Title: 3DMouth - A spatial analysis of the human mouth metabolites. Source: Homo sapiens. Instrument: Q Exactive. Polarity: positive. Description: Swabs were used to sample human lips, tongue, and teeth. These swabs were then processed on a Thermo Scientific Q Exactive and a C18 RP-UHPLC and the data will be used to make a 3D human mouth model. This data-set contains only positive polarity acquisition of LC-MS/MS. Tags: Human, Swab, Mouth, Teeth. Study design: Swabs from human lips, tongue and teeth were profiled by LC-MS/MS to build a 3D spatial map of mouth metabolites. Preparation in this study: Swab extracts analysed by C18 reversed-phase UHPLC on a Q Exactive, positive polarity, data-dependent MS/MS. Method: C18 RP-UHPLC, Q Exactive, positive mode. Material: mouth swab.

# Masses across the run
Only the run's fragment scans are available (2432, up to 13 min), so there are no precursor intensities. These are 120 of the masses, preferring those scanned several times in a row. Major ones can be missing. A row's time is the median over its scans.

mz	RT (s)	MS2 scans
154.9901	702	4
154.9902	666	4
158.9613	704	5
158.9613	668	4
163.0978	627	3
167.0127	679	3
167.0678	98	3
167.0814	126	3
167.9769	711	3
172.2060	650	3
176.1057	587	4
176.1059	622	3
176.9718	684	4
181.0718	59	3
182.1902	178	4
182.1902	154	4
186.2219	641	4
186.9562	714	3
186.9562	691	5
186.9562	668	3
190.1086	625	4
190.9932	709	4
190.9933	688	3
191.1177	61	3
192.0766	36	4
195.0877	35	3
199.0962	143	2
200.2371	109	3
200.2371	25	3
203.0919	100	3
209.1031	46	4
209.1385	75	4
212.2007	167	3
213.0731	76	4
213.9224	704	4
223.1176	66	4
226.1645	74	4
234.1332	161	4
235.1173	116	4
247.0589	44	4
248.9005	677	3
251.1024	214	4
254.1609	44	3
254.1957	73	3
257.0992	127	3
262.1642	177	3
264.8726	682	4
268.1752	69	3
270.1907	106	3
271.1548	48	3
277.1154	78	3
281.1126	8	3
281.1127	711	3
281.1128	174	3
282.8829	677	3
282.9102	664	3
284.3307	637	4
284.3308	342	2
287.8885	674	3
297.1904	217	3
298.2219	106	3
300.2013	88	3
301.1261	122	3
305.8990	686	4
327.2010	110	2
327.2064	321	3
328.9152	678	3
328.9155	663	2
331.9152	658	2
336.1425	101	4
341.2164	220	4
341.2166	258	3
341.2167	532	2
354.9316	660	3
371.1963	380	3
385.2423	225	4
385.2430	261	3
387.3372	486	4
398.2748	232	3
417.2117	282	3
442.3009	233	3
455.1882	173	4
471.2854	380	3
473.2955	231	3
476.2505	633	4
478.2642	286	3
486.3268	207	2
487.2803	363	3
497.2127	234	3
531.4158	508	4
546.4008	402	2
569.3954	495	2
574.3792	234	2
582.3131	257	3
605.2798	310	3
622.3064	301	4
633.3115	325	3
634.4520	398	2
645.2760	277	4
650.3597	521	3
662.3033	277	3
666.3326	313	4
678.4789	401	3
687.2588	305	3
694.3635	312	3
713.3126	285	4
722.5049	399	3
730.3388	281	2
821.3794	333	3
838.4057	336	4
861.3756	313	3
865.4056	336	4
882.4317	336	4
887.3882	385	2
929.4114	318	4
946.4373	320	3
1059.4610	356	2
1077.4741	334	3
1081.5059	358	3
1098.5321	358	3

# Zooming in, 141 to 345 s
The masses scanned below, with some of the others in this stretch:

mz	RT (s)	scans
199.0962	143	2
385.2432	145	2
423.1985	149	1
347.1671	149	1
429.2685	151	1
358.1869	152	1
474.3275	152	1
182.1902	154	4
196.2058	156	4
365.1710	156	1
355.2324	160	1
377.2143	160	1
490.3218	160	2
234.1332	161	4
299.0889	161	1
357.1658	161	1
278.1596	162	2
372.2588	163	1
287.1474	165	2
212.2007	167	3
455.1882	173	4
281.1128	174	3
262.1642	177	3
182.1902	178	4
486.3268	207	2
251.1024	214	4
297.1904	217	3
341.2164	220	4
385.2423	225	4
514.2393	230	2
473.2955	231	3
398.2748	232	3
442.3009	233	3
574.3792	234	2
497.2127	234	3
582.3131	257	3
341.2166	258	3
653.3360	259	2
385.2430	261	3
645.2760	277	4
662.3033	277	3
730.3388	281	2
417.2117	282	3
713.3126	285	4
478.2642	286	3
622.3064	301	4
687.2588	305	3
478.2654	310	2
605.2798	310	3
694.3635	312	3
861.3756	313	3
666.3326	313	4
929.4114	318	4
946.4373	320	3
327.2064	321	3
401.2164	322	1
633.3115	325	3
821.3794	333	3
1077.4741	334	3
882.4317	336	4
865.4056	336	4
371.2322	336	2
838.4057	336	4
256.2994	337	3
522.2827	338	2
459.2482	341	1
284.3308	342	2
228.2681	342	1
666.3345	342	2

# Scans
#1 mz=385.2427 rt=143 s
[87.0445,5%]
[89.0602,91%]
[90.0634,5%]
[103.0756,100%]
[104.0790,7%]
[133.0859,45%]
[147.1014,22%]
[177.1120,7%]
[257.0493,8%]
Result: Tentatively COCCOCCOCCOCCOCCOCCOCCOCCO (C17H36O9, [M+H]+). Estimated probability 0.53.
Possible structures for C17H36O9 [M+H]+ (probability): COCCOCCOCCOCCOCCOCCOCCOCCO (0.53); other (0.47)
Peak assignments: m/z 87.0445 C4H7O2+; m/z 89.0602 C4H9O2+; m/z 103.0756 C5H11O2+; m/z 147.1014 C7H15O3+; m/z 177.1120 C8H17O4+

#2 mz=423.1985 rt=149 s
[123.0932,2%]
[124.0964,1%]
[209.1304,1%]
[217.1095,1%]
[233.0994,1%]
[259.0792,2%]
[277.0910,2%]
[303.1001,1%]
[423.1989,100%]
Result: Comes out with scan 1, and the two masses fit one molecule, C17H36O9, as [M+H]+ there and [M+K]+ here. That would make the ion C17H36KO9+.

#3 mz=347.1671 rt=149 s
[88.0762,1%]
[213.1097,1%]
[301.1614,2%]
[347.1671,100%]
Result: C14H28NaO8+; most likely C14H28O8 as [M+Na]+. No structure assigned. This ion alone may not settle the call. Estimated probability 0.73.
Peak assignments: m/z 213.1097 C9H18NaO4+; m/z 301.1614 C13H26NaO6+ (loss of CH2O2); m/z 347.1671 C14H28NaO8+ (precursor)

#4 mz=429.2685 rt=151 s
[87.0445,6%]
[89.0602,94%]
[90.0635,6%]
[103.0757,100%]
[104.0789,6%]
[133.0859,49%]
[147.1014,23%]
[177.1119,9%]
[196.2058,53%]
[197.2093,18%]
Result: [M+H]+ of C19H40O10, probably nonaethylene glycol monomethyl ether, COCCOCCOCCOCCOCCOCCOCCOCCOCCO. Estimated probability 0.75.
Possible structures for C19H40O10 [M+H]+ (probability): nonaethylene glycol monomethyl ether, COCCOCCOCCOCCOCCOCCOCCOCCOCCO (0.75); other (0.25)
Peak assignments: m/z 87.0445 C4H7O2+; m/z 89.0602 C4H9O2+; m/z 103.0757 C5H11O2+ (piece *CCOCCOC); m/z 147.1014 C7H15O3+ (piece *CCOCCOCCOC); m/z 177.1119 C8H17O4+

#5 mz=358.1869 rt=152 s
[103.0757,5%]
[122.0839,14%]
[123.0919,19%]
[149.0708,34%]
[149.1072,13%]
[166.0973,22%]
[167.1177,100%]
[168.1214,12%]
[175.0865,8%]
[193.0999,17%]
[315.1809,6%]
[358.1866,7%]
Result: C18H24N5O3+; most likely C18H23N5O3 as [M+H]+. No structure assigned. Estimated probability 0.86.
Peak assignments: m/z 103.0757 C5H11O2+; m/z 123.0919 C7H11N2+; m/z 149.0708 C8H9N2O+; m/z 149.1072 C9H13N2+; m/z 166.0973 C8H12N3O+; m/z 167.1177 C9H15N2O+; m/z 175.0865 C10H11N2O+; m/z 315.1809 C17H23N4O2+ (loss of HNCO); m/z 358.1866 C18H24N5O3+ (precursor)

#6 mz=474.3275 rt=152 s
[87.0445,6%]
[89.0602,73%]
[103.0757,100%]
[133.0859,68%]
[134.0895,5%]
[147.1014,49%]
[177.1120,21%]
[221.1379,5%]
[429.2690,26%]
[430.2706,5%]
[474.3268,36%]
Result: C21H48NO10+; most likely C21H44O10 as [M+NH4]+. No structure assigned. Estimated probability 0.82. Class: Organooxygen compounds. A better scan would help confirm this.
Peak assignments: m/z 87.0445 C4H7O2+; m/z 89.0602 C4H9O2+; m/z 103.0757 C5H11O2+; m/z 147.1014 C7H15O3+; m/z 177.1120 C8H17O4+; m/z 221.1379 C10H21O5+; m/z 429.2690 C19H41O10+ (loss of C2H7N); m/z 474.3268 C21H48NO10+ (precursor)

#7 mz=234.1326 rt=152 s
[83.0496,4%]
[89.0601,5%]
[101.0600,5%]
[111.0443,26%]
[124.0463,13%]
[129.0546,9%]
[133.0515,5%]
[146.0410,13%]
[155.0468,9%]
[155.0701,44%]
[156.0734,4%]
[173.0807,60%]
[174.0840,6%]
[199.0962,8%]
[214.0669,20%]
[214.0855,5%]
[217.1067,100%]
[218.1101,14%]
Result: Tentatively Lactone G (AA-DEG), O=C1CCCCC(=O)OCCOCCO1 (C10H16O5, [M+NH4]+). Estimated probability 0.58.
Possible structures for C10H16O5 [M+NH4]+ (probability): Lactone G (AA-DEG), O=C1CCCCC(=O)OCCOCCO1 (0.58); other (0.42)
Peak assignments: m/z 83.0496 C5H7O+; m/z 89.0601 C4H9O2+; m/z 101.0600 C5H9O2+; m/z 111.0443 C6H7O2+; m/z 129.0546 C6H9O3+; m/z 133.0515 C5H9O4+; m/z 173.0807 C8H13O4+ (loss of C2H7NO); m/z 199.0962 C10H15O4+ (loss of H2O + NH3); m/z 217.1067 C10H17O5+ (loss of NH3)

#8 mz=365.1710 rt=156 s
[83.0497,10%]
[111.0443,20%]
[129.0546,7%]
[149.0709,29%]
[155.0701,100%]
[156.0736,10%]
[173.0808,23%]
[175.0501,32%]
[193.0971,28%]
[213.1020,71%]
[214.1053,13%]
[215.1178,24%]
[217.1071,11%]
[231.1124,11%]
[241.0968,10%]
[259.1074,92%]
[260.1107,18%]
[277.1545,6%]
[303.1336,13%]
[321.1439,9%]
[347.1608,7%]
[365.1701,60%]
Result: C18H25N2O6+; most likely C18H24N2O6 as [M+H]+. No structure assigned. Estimated probability 0.89.
Peak assignments: m/z 83.0497 C5H7O+; m/z 111.0443 C6H7O2+; m/z 129.0546 C6H9O3+; m/z 149.0709 C8H9N2O+; m/z 173.0808 C8H13O4+; m/z 175.0501 C9H7N2O2+; m/z 193.0971 C10H13N2O2+; m/z 213.1020 C13H13N2O+; m/z 215.1178 C13H15N2O+; m/z 217.1071 C10H17O5+; m/z 231.1124 C13H15N2O2+; m/z 259.1074 C14H15N2O3+; m/z 277.1545 C15H21N2O3+ (loss of C3H4O3); m/z 303.1336 C16H19N2O4+ (loss of C2H6O2); m/z 321.1439 C16H21N2O5+ (loss of C2H4O); m/z 347.1608 C18H23N2O5+ (loss of H2O); m/z 365.1701 C18H25N2O6+ (precursor)

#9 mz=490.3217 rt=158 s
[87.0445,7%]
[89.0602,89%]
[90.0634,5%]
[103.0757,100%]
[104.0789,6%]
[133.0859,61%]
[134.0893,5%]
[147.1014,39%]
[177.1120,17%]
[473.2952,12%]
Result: [M+NH4]+ of C21H44O11, probably COCCOCCOCCOCCOCCOCCOCCOCCOCCOCCO. Estimated probability 0.75. Class: Organooxygen compounds.
Possible structures for C21H44O11 [M+NH4]+ (probability): COCCOCCOCCOCCOCCOCCOCCOCCOCCOCCO (0.75); other (0.25)
Peak assignments: m/z 87.0445 C4H7O2+; m/z 89.0602 C4H9O2+; m/z 103.0757 C5H11O2+ (piece *CCOCCOC); m/z 147.1014 C7H15O3+ (piece *CCOCCOCCOC); m/z 177.1120 C8H17O4+; m/z 473.2952 C21H45O11+ (loss of NH3)

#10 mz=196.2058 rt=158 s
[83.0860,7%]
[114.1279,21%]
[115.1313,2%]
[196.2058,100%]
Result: [M+H]+ of C13H25N, probably N,N-Dicyclohexylmethylamine, CN(C1CCCCC1)C1CCCCC1. Estimated probability 0.88.
Possible structures for C13H25N [M+H]+ (probability): N,N-Dicyclohexylmethylamine, CN(C1CCCCC1)C1CCCCC1 (0.88); N-hept-6-enylcyclohexanamine, C=CCCCCCNC1CCCCC1 (0.05); other (0.07)
Peak assignments: m/z 83.0860 C6H11+ (piece *C1CCCCC1); m/z 114.1279 C7H16N+ (piece *N(C)C1CCCCC1); m/z 196.2058 C13H26N+ (precursor)

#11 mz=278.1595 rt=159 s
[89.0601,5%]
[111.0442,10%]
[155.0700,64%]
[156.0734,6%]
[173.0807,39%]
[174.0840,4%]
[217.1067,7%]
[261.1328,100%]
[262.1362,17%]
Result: Tentatively 1,4,7,10-tetraoxacyclohexadecane-11,16-dione, O=C1CCCCC(=O)OCCOCCOCCO1 (C12H20O6, [M+NH4]+). Estimated probability 0.61.
Possible structures for C12H20O6 [M+NH4]+ (probability): 1,4,7,10-tetraoxacyclohexadecane-11,16-dione, O=C1CCCCC(=O)OCCOCCOCCO1 (0.61); other (0.39)
Peak assignments: m/z 89.0601 C4H9O2+; m/z 111.0442 C6H7O2+; m/z 173.0807 C8H13O4+; m/z 217.1067 C10H17O5+ (loss of C2H7NO); m/z 261.1328 C12H21O6+ (loss of NH3)

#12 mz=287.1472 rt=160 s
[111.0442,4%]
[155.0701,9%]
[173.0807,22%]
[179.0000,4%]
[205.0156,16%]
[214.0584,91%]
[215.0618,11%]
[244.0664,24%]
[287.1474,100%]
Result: Ion formula probably C13H20N4NaO2+. This ion alone may not settle the call. Estimated probability 0.71.
Peak assignments: m/z 111.0442 C6H7O2+; m/z 214.0584 C9H9N3NaO2+ (loss of C4H11N); m/z 287.1474 C13H20N4NaO2+ (precursor)

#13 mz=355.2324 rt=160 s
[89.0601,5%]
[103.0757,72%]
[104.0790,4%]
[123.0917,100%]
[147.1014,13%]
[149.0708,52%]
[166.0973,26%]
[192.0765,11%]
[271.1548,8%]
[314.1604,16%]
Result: Composition C16H35O8+; not identified further. Much of the strong signal is not assigned to this ion.

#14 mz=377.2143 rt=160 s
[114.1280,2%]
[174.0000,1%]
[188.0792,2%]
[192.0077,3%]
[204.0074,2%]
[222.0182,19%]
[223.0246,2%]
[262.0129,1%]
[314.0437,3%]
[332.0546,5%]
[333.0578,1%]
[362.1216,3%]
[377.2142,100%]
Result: Composition C16H34NaO8+; not identified further. This ion alone may not settle the call.

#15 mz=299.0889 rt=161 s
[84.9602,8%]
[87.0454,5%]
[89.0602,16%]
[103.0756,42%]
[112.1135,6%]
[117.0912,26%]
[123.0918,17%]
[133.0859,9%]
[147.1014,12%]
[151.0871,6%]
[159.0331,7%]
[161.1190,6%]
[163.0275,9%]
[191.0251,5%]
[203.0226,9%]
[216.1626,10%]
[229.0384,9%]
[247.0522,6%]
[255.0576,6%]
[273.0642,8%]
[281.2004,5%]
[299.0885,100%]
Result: Elutes with scan 11, and the two masses fit one molecule, C12H20O6, as [M+NH4]+ there and [M+K]+ here. That would make the ion C12H20KO6+.
Peak assignments: m/z 87.0454 C4H7O2+; m/z 89.0602 C4H9O2+; m/z 103.0756 C5H11O2+; m/z 117.0912 C6H13O2+; m/z 147.1014 C7H15O3+; m/z 151.0871 C8H16K+; m/z 161.1190 C8H17O3+; m/z 299.0885 C12H20KO6+ (precursor)

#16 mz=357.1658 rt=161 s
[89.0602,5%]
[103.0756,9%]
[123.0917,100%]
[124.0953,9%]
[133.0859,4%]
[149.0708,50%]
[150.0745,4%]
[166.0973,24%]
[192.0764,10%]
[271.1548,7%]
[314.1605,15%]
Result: Ion formula probably C17H21N6O3+. Estimated probability 0.53.
Peak assignments: m/z 103.0756 C5H11O2+; m/z 123.0917 C7H11N2+; m/z 149.0708 C8H9N2O+; m/z 166.0973 C8H12N3O+; m/z 192.0764 C9H10N3O2+; m/z 314.1605 C16H20N5O2+ (loss of HNCO)

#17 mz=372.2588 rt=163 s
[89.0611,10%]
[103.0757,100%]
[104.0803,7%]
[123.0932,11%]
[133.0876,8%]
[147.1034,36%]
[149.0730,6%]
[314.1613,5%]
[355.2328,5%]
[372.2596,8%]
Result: [M+NH4]+ of C16H34O8, probably COCCOCCOCCOCCOCCOCCOCCOC. Estimated probability 0.79. Class: Organooxygen compounds.
Possible structures for C16H34O8 [M+NH4]+ (probability): COCCOCCOCCOCCOCCOCCOCCOC (0.79); other (0.21)
Peak assignments: m/z 89.0611 C4H9O2+ (piece *COCCOC); m/z 103.0757 C5H11O2+ (piece *CCOCCOC); m/z 147.1034 C7H15O3+ (piece *CCOCCOCCOC); m/z 355.2328 C16H35O8+ (loss of NH3); m/z 372.2596 C16H38NO8+ (precursor)

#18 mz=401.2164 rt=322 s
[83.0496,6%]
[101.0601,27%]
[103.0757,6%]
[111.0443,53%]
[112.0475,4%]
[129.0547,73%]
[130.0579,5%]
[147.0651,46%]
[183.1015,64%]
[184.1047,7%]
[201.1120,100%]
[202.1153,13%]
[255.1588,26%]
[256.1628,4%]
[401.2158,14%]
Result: Composition C20H33O8+; not identified further. Estimated probability 1.00. Class: Carboxylic acids and derivatives.
Peak assignments: m/z 83.0496 C5H7O+; m/z 101.0601 C5H9O2+; m/z 103.0757 C5H11O2+; m/z 111.0443 C6H7O2+; m/z 129.0547 C6H9O3+; m/z 147.0651 C6H11O4+; m/z 183.1015 C10H15O3+; m/z 201.1120 C10H17O4+; m/z 255.1588 C14H23O4+; m/z 401.2158 C20H33O8+ (precursor)

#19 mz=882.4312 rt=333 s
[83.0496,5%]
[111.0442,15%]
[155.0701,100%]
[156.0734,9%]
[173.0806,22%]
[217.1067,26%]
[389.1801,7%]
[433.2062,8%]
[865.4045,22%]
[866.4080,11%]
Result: C40H68NO20+; most likely C40H64O20 as [M+NH4]+. No structure assigned. Estimated probability 0.92.
Peak assignments: m/z 83.0496 C5H7O+; m/z 111.0442 C6H7O2+; m/z 173.0806 C8H13O4+; m/z 217.1067 C10H17O5+; m/z 865.4045 C40H65O20+ (loss of NH3); m/z 866.4080 C39H64NO20+ (loss of CH4)

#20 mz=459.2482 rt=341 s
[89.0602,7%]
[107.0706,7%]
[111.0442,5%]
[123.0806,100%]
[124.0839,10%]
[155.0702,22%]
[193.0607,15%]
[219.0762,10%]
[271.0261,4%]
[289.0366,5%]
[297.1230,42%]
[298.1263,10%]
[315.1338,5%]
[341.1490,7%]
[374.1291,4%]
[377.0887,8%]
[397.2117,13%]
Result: C25H35N2O6+; most likely C25H34N2O6 as [M+H]+. No structure assigned. Estimated probability 0.92.
Peak assignments: m/z 107.0706 C4H11O3+; m/z 111.0442 C6H7O2+; m/z 123.0806 C8H11O+; m/z 193.0607 C9H9N2O3+; m/z 219.0762 C11H11N2O3+; m/z 297.1230 C17H17N2O3+; m/z 315.1338 C17H19N2O4+; m/z 341.1490 C19H21N2O4+; m/z 397.2117 C23H29N2O4+ (loss of C2H6O2)

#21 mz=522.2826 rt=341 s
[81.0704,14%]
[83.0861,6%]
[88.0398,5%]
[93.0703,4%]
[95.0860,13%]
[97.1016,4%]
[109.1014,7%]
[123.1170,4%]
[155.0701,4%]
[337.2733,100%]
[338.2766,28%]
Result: Composition C24H45NO9P+; not identified further. Estimated probability 0.99.
Peak assignments: m/z 81.0704 C6H9+; m/z 83.0861 C6H11+; m/z 88.0398 C3H6NO2+; m/z 93.0703 C7H9+; m/z 95.0860 C7H11+; m/z 97.1016 C7H13+; m/z 109.1014 C8H13+; m/z 123.1170 C9H15+; m/z 337.2733 C21H37O3+

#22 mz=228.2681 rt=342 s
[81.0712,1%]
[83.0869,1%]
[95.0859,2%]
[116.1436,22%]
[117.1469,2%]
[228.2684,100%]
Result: Composition C15H34N+; not identified further. Estimated probability 0.98.
Peak assignments: m/z 83.0869 C6H11+; m/z 116.1436 C7H18N+; m/z 228.2684 C15H34N+ (precursor)

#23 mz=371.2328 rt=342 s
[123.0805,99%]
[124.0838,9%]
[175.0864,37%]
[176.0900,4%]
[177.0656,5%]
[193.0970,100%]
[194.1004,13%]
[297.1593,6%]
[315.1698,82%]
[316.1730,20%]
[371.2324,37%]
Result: C22H31N2O3+; most likely C22H30N2O3 as [M+H]+. No structure assigned. Estimated probability 0.90.
Peak assignments: m/z 123.0805 C8H11O+; m/z 175.0864 C10H11N2O+; m/z 177.0656 C9H9N2O2+; m/z 193.0970 C10H13N2O2+; m/z 297.1593 C18H21N2O2+ (loss of C4H10O); m/z 315.1698 C18H23N2O3+ (loss of C4H8); m/z 371.2324 C22H31N2O3+ (precursor)

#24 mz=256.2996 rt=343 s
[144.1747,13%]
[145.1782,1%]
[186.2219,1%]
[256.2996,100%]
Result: Composition C17H38N+; not identified further. Estimated probability 1.00.
Peak assignments: m/z 144.1747 C9H22N+; m/z 186.2219 C12H28N+ (loss of C5H10); m/z 256.2996 C17H38N+ (precursor)

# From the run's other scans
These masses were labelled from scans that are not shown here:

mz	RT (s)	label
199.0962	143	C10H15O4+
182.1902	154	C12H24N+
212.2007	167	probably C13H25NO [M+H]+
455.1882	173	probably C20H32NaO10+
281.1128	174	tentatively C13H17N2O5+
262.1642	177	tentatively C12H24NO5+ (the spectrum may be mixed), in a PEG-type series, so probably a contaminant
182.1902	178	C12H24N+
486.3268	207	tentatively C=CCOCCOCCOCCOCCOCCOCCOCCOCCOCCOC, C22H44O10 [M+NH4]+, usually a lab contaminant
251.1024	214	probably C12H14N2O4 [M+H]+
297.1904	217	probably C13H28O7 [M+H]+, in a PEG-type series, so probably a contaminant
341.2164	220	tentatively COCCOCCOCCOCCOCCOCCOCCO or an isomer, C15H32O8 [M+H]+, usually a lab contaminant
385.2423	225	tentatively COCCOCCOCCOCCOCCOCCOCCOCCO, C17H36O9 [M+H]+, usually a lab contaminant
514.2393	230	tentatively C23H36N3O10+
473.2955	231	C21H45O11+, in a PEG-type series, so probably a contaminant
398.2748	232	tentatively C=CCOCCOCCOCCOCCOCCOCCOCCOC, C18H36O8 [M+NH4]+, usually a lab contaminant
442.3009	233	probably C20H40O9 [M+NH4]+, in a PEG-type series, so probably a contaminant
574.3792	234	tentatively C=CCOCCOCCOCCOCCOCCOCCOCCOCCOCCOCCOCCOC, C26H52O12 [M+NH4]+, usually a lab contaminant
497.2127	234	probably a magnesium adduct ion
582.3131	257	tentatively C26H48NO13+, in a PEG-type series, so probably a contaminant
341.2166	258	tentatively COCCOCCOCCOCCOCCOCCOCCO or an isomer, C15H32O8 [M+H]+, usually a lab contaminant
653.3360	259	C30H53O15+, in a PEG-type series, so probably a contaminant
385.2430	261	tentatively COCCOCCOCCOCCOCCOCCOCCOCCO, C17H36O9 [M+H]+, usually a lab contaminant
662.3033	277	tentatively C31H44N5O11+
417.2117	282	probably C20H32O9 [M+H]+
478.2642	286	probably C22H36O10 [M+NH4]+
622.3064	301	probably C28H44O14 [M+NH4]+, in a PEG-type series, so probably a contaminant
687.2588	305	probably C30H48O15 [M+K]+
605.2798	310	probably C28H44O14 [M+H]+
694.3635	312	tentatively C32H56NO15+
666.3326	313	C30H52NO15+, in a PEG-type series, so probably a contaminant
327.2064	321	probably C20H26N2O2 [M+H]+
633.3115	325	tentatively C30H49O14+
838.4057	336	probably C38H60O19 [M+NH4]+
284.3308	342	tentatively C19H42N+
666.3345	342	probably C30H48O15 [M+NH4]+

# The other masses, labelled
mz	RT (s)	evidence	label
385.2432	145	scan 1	tentatively COCCOCCOCCOCCOCCOCCOCCOCCO, C17H36O9 [M+H]+, usually a lab contaminant
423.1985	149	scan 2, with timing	probably [M+K]+ of the molecule that gives 385.2432 (tentatively COCCOCCOCCOCCOCCOCCOCCOCCO), usually a lab contaminant
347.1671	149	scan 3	probably C14H28O8 [M+Na]+
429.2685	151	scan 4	likely nonaethylene glycol monomethyl ether, C19H40O10 [M+H]+, usually a lab contaminant
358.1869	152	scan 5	probably C18H23N5O3 [M+H]+
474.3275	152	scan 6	probably C21H44O10 [M+NH4]+, in a PEG-type series, so probably a contaminant
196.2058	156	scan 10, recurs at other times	likely N,N-Dicyclohexylmethylamine, C13H25N [M+H]+, usually a lab contaminant (perhaps background, or a peak's tail)
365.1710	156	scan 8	probably C18H24N2O6 [M+H]+
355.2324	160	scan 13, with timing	probably [M+H]+ of the molecule that gives 372.2588 (likely COCCOCCOCCOCCOCCOCCOCCOC), usually a lab contaminant
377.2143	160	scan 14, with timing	probably [M+Na]+ of the molecule that gives 372.2588 (likely COCCOCCOCCOCCOCCOCCOCCOC), usually a lab contaminant
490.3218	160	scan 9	likely COCCOCCOCCOCCOCCOCCOCCOCCOCCOCCO, C21H44O11 [M+NH4]+, usually a lab contaminant
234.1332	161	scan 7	tentatively Lactone G (AA-DEG), C10H16O5 [M+NH4]+, usually a lab contaminant
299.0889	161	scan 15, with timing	probably [M+K]+ of the molecule that gives 278.1596 (tentatively 1,4,7,10-tetraoxacyclohexadecane-11,16-dione), usually a lab contaminant
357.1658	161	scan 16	tentatively C17H21N6O3+
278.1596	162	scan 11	tentatively 1,4,7,10-tetraoxacyclohexadecane-11,16-dione, C12H20O6 [M+NH4]+, usually a lab contaminant
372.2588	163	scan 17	likely COCCOCCOCCOCCOCCOCCOCCOC, C16H34O8 [M+NH4]+, usually a lab contaminant
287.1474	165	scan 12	tentatively C13H20N4NaO2+
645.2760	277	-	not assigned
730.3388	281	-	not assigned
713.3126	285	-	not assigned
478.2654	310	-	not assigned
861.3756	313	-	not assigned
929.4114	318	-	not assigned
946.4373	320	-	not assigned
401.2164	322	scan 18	C20H33O8+
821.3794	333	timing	probably [M+H]+ of the molecule that gives 838.4057 (C38H60O19)
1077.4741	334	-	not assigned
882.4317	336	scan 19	probably C40H64O20 [M+NH4]+
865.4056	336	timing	probably [M+H]+ of the molecule that gives 882.4317 (C40H64O20)
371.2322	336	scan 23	probably C22H30N2O3 [M+H]+
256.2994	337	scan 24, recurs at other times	C17H38N+ (perhaps background, or a peak's tail)
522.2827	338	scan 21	C24H45NO9P+
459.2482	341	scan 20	probably C25H34N2O6 [M+H]+
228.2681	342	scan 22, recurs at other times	C15H34N+ (perhaps background, or a peak's tail)

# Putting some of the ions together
- At 145 s, 2 masses probably come from one molecule, tentatively COCCOCCOCCOCCOCCOCCOCCOCCO (C17H36O9), usually a lab contaminant: 385.2432 [M+H]+ and 423.1985 [M+K]+.
- At 162 s, 2 masses probably come from one molecule, tentatively 1,4,7,10-tetraoxacyclohexadecane-11,16-dione (C12H20O6), usually a lab contaminant: 278.1596 [M+NH4]+ and 299.0889 [M+K]+.
- At 163 s, 3 masses probably come from one molecule, likely COCCOCCOCCOCCOCCOCCOCCOC (C16H34O8), usually a lab contaminant: 372.2588 [M+NH4]+, 355.2324 [M+H]+ and 377.2143 [M+Na]+.
- At 336 s, 2 masses probably come from one molecule, C40H64O20: 882.4317 [M+NH4]+ and 865.4056 [M+H]+.
- At 336 s, 2 masses probably come from one molecule, C38H60O19: 838.4057 [M+NH4]+ and 821.3794 [M+H]+.